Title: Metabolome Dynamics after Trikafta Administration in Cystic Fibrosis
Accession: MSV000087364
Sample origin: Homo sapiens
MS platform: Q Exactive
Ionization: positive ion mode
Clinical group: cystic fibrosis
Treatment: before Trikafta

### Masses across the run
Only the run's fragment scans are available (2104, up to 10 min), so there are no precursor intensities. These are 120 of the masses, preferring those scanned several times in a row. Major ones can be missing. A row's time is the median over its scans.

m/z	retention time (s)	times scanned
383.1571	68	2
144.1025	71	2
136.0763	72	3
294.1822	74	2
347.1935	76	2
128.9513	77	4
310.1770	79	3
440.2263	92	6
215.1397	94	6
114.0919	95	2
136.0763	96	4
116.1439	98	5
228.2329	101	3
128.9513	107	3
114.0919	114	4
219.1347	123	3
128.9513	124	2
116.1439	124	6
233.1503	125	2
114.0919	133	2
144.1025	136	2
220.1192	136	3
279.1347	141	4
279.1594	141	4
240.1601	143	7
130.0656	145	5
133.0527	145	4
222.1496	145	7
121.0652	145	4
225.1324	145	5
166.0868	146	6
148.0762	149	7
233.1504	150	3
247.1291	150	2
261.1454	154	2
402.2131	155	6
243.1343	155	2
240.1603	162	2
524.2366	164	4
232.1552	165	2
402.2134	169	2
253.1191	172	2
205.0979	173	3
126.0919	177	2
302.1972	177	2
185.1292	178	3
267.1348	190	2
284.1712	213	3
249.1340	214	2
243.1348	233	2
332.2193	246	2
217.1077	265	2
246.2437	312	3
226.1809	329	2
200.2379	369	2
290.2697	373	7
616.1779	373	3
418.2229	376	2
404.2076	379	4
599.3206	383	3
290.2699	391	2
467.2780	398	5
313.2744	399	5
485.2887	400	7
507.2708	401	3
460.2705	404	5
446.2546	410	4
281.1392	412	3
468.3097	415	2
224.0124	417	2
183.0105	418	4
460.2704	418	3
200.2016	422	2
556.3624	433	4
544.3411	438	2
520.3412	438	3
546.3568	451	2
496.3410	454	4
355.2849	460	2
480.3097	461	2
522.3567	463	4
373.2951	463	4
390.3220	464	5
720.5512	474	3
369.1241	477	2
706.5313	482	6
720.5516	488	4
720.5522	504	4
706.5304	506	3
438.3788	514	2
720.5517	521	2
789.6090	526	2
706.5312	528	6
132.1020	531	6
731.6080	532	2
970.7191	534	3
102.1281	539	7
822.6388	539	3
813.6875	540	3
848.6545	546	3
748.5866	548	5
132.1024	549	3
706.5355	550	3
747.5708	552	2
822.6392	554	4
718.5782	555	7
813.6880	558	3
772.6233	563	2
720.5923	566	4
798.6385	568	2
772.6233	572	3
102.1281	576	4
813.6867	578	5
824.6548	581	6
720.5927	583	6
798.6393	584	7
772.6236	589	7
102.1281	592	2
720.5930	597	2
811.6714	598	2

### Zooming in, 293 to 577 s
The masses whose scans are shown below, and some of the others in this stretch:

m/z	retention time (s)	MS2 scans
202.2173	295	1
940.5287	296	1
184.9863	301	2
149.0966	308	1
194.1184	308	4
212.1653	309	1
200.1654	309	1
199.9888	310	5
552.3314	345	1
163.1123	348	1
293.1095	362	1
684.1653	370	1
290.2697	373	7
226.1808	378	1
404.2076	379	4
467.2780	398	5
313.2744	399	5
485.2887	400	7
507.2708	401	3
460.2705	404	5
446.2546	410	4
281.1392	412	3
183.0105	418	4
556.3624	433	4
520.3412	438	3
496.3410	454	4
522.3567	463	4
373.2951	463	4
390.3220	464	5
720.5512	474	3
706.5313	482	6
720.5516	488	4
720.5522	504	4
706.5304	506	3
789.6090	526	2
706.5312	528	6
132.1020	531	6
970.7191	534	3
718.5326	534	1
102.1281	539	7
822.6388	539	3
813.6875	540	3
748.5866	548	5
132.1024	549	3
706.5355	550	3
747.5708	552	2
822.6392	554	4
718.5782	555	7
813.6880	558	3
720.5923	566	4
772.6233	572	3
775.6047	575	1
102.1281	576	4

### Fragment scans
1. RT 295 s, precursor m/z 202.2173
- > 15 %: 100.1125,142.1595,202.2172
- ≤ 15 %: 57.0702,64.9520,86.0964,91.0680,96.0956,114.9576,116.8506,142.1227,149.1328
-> Likely formula C12H27NO ([M+H]+, ion C12H28NO+). A better scan would help confirm this. Estimated probability 0.84.
Annotated peaks: 57.0702 = C4H9+; 86.0964 = C5H12N+; 100.1125 = C6H14N+; 142.1595 = C9H20N+ loss of C3H8O; 202.2172 = C12H28NO+ (precursor)

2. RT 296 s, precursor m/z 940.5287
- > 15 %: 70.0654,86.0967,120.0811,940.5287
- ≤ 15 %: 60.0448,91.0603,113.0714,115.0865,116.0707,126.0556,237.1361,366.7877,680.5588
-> Fragments with one fitting formula: 126.0556 C6H8NO2+, 120.0811 C8H10N+, 116.0707 C5H10NO2+, 115.0865 C5H11N2O+, 113.0714 C5H9N2O+, 86.0967 C5H12N+, 70.0654 C4H8N+, 60.0448 C2H6NO+. Possible markers: 120.0811 (phenylalanine immonium), 86.0967 (leucine or isoleucine immonium), 70.0654 (proline immonium). No confident formula. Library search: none.

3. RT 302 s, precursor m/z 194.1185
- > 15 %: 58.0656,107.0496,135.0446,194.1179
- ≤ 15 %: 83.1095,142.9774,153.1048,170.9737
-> Tentatively (4-carboxyphenyl)methyl-trimethylazanium, C[N+](C)(C)Cc1ccc(C(=O)O)cc1 (C11H16NO2, [M]+). Estimated probability 0.57.
Annotated peaks: 58.0656 = C3H8N+; 107.0496 = C7H7O+ loss of C4H9NO; 135.0446 = C8H7O2+ loss of C3H9N; 194.1179 = C11H16NO2+ (precursor)
Structure candidates for C11H16NO2 [M]+, most likely first: (4-carboxyphenyl)methyl-trimethylazanium, C[N+](C)(C)Cc1ccc(C(=O)O)cc1: 57%; (3-carboxyphenyl)methyl-trimethylazanium, C[N+](C)(C)Cc1cccc(C(=O)O)c1: 6%; not listed: 37%

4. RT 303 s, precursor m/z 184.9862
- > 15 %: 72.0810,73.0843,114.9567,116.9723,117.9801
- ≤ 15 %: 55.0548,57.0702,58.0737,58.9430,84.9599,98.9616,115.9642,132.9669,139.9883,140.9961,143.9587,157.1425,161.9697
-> Reads as inorganic or metal-containing ion. Estimated probability 0.80.

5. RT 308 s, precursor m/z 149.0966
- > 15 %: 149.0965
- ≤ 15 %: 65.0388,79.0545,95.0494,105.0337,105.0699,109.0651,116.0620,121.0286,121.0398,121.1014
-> The ion is C10H13O+. Estimated probability 0.98.
Annotated peaks: 65.0388 = C5H5+ loss of C5H8O; 79.0545 = C6H7+ loss of C4H6O; 95.0494 = C6H7O+ loss of C4H6; 105.0337 = C7H5O+ loss of C3H8; 105.0699 = C8H9+ loss of C2H4O; 109.0651 = C7H9O+ loss of C3H4; 116.0620 = C9H8+•; 121.1014 = C9H13+ loss of CO; 149.0965 = C10H13O+ (precursor)
Structure candidates, most likely first: 4-butoxyphenol, CCCCOc1ccc(O)cc1 as [M+H-H2O]+: 12%; Cuminaldehyde, CC(C)c1ccc(C=O)cc1 as [M+H]+: 4%; not listed: 84%

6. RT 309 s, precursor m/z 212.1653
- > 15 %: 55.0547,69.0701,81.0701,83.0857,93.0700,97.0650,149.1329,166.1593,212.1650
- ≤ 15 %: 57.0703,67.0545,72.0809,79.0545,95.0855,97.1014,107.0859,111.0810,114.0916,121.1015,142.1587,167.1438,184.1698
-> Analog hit: Dodecanedioic acid | O=C(O)CCCCCCCCCCC(=O)O | [M+H-H2O]+ | delta -0.9840 | +HN -O. That gives C12H22NO2+. The scaffold is a hypothesis.
Annotated peaks: 55.0547 = C4H7+; 57.0703 = C4H9+; 67.0545 = C5H7+; 69.0701 = C5H9+; 79.0545 = C6H7+; 81.0701 = C6H9+; 83.0857 = C6H11+; 93.0700 = C7H9+; 95.0855 = C7H11+; 97.0650 = C6H9O+; 97.1014 = C7H13+; 107.0859 = C8H11+; 111.0810 = C7H11O+; 114.0916 = C6H12NO+ loss of C6H10O; 121.1015 = C9H13+ loss of C3H9NO2; 149.1329 = C11H17+ loss of CH5NO2; 166.1593 = C11H20N+ loss of CH2O2; 167.1438 = C11H19O+ loss of CH3NO; 212.1650 = C12H22NO2+ (precursor)

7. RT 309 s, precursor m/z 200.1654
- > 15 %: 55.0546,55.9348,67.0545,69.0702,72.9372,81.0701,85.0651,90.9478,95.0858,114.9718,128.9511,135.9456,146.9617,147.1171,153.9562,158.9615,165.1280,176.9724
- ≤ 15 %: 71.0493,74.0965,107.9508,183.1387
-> Tentative composition C11H22NO2+. Much of the strong signal is not assigned to this ion.

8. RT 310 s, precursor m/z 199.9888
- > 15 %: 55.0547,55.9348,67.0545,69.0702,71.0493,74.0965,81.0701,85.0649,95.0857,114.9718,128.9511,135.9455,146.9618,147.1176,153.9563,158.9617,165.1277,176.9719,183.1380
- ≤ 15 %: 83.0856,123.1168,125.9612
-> Likely iron adduct ion: FeC5H8N2O3+. Estimated probability 0.97.

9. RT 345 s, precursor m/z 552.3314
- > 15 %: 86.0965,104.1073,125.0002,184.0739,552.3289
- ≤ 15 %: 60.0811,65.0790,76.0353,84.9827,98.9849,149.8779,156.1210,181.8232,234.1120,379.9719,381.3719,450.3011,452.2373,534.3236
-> A weak lead: LPC 18:2;O2, C26H50NO9P, [M+H]+. Estimated probability 0.89.
Annotated peaks: 60.0811 = C3H10N+; 86.0965 = C5H12N+; 98.9849 = H4O4P+; 104.1073 = C5H14NO+; 125.0002 = C2H6O4P+; 184.0739 = C5H15NO4P+; 234.1120 = C13H16NO3+; 381.3719 = C25H49O2+; 450.3011 = C22H45NO6P+; 552.3289 = C26H51NO9P+ (precursor)

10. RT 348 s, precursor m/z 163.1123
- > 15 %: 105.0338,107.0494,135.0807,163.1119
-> The ion is C11H15O+. Possibly formed in the source. Estimated probability 1.00.
Annotated peaks: 105.0338 = C7H5O+ loss of C4H10; 107.0494 = C7H7O+ loss of C4H8; 135.0807 = C9H11O+ loss of C2H4; 163.1119 = C11H15O+ (precursor)

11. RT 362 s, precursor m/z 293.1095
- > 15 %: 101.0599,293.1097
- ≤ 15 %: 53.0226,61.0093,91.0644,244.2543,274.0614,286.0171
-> Tentative composition C19H18OP+. A better scan would help confirm this.

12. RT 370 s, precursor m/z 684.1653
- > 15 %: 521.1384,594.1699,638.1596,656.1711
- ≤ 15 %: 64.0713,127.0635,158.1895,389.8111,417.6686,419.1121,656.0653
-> Mass differences fit CO to 656.1711, CH2O2 to 638.1596. Ranked ion formulas (unconfirmed): C43H26NO8+ 0.08. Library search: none.

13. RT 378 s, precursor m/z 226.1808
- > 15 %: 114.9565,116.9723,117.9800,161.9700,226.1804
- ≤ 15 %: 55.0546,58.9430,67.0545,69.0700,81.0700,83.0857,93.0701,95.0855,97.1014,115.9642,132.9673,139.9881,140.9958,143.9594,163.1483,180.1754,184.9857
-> Tentative composition C13H24NO2+. The call may need more than this one scan. Much of the strong signal is not assigned to this ion.

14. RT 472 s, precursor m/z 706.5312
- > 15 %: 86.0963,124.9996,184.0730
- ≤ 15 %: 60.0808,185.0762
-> Fragments with one fitting formula: 86.0963 C5H12N+, 60.0808 C3H10N+. No confident formula. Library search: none.

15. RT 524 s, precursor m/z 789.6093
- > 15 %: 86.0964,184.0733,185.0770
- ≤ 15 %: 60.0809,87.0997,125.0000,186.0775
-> Fragments with one fitting formula: 86.0964 C5H12N+, 60.0809 C3H10N+. No confident formula. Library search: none.

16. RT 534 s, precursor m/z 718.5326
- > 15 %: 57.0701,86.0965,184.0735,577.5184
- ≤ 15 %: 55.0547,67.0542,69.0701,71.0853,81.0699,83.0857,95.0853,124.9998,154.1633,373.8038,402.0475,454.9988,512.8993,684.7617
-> Fragments with one fitting formula: 95.0853 C7H11+, 86.0965 C5H12N+, 83.0857 C6H11+, 81.0699 C6H9+, 71.0853 C5H11+, 69.0701 C5H9+, 67.0542 C5H7+, 57.0701 C4H9+, 55.0547 C4H7+. No confident formula. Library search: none.

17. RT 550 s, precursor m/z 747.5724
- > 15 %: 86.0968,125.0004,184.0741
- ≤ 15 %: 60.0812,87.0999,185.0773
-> Fragments with one fitting formula: 86.0968 C5H12N+, 60.0812 C3H10N+. No confident formula. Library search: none.

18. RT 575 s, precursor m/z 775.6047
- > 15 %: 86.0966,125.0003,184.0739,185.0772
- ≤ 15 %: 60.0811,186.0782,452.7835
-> Fragments with one fitting formula: 86.0966 C5H12N+, 60.0811 C3H10N+. No confident formula. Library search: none.

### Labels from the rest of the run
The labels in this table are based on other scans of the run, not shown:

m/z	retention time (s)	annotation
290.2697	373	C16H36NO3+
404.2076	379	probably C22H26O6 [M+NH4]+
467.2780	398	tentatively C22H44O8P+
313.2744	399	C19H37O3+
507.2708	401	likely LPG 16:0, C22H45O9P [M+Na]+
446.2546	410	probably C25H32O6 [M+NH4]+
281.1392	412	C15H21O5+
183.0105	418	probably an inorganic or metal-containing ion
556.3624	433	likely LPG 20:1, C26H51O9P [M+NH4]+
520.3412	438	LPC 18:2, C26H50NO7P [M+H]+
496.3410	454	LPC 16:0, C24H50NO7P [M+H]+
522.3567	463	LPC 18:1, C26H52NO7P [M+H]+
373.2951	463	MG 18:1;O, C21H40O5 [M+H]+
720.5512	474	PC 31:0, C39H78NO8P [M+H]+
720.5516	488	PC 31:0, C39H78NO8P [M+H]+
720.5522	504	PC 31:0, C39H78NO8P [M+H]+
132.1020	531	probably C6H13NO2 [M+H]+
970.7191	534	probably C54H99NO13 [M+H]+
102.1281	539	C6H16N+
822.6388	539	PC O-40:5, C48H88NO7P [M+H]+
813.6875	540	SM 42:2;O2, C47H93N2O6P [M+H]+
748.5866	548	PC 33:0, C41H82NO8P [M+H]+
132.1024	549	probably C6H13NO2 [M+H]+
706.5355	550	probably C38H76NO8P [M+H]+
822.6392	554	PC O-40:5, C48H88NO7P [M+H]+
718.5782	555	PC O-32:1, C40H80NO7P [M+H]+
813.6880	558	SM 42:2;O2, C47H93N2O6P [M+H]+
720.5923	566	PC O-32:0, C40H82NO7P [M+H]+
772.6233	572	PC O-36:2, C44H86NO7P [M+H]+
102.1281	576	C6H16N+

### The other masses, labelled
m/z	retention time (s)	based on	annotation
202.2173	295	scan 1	probably C12H27NO [M+H]+
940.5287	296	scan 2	not assigned
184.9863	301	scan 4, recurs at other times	probably an inorganic or metal-containing ion (perhaps background, or a peak's tail)
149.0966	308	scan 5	C10H13O+
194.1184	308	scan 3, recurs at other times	tentatively (4-carboxyphenyl)methyl-trimethylazanium, C11H16NO2 [M]+, usually a lab contaminant (perhaps background, or a peak's tail)
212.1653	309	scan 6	C12H22NO2+
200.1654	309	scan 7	tentatively C11H22NO2+ (the spectrum may be mixed)
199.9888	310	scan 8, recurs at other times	probably an iron adduct ion (perhaps background, or a peak's tail)
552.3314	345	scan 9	tentatively LPC 18:2;O2, C26H50NO9P [M+H]+
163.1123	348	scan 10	C11H15O+
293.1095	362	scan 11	tentatively C19H18OP+
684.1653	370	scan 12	not assigned
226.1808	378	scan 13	tentatively C13H24NO2+ (the spectrum may be mixed)
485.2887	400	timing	probably [M+H]+ of the molecule that gives 507.2708 (likely LPG 16:0)
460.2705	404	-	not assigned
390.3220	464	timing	probably [M+NH4]+ of the molecule that gives 373.2951 (MG 18:1;O)
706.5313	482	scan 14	not assigned
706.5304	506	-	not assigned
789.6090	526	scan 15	not assigned
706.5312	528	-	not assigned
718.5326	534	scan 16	not assigned
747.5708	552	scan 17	not assigned
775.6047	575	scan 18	not assigned

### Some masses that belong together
- At 401 s, 2 masses probably come from one molecule, likely LPG 16:0 (C22H45O9P): 507.2708 [M+Na]+ and 485.2887 [M+H]+.
- At 463 s, 2 masses probably come from one molecule, MG 18:1;O (C21H40O5): 373.2951 [M+H]+ and 390.3220 [M+NH4]+.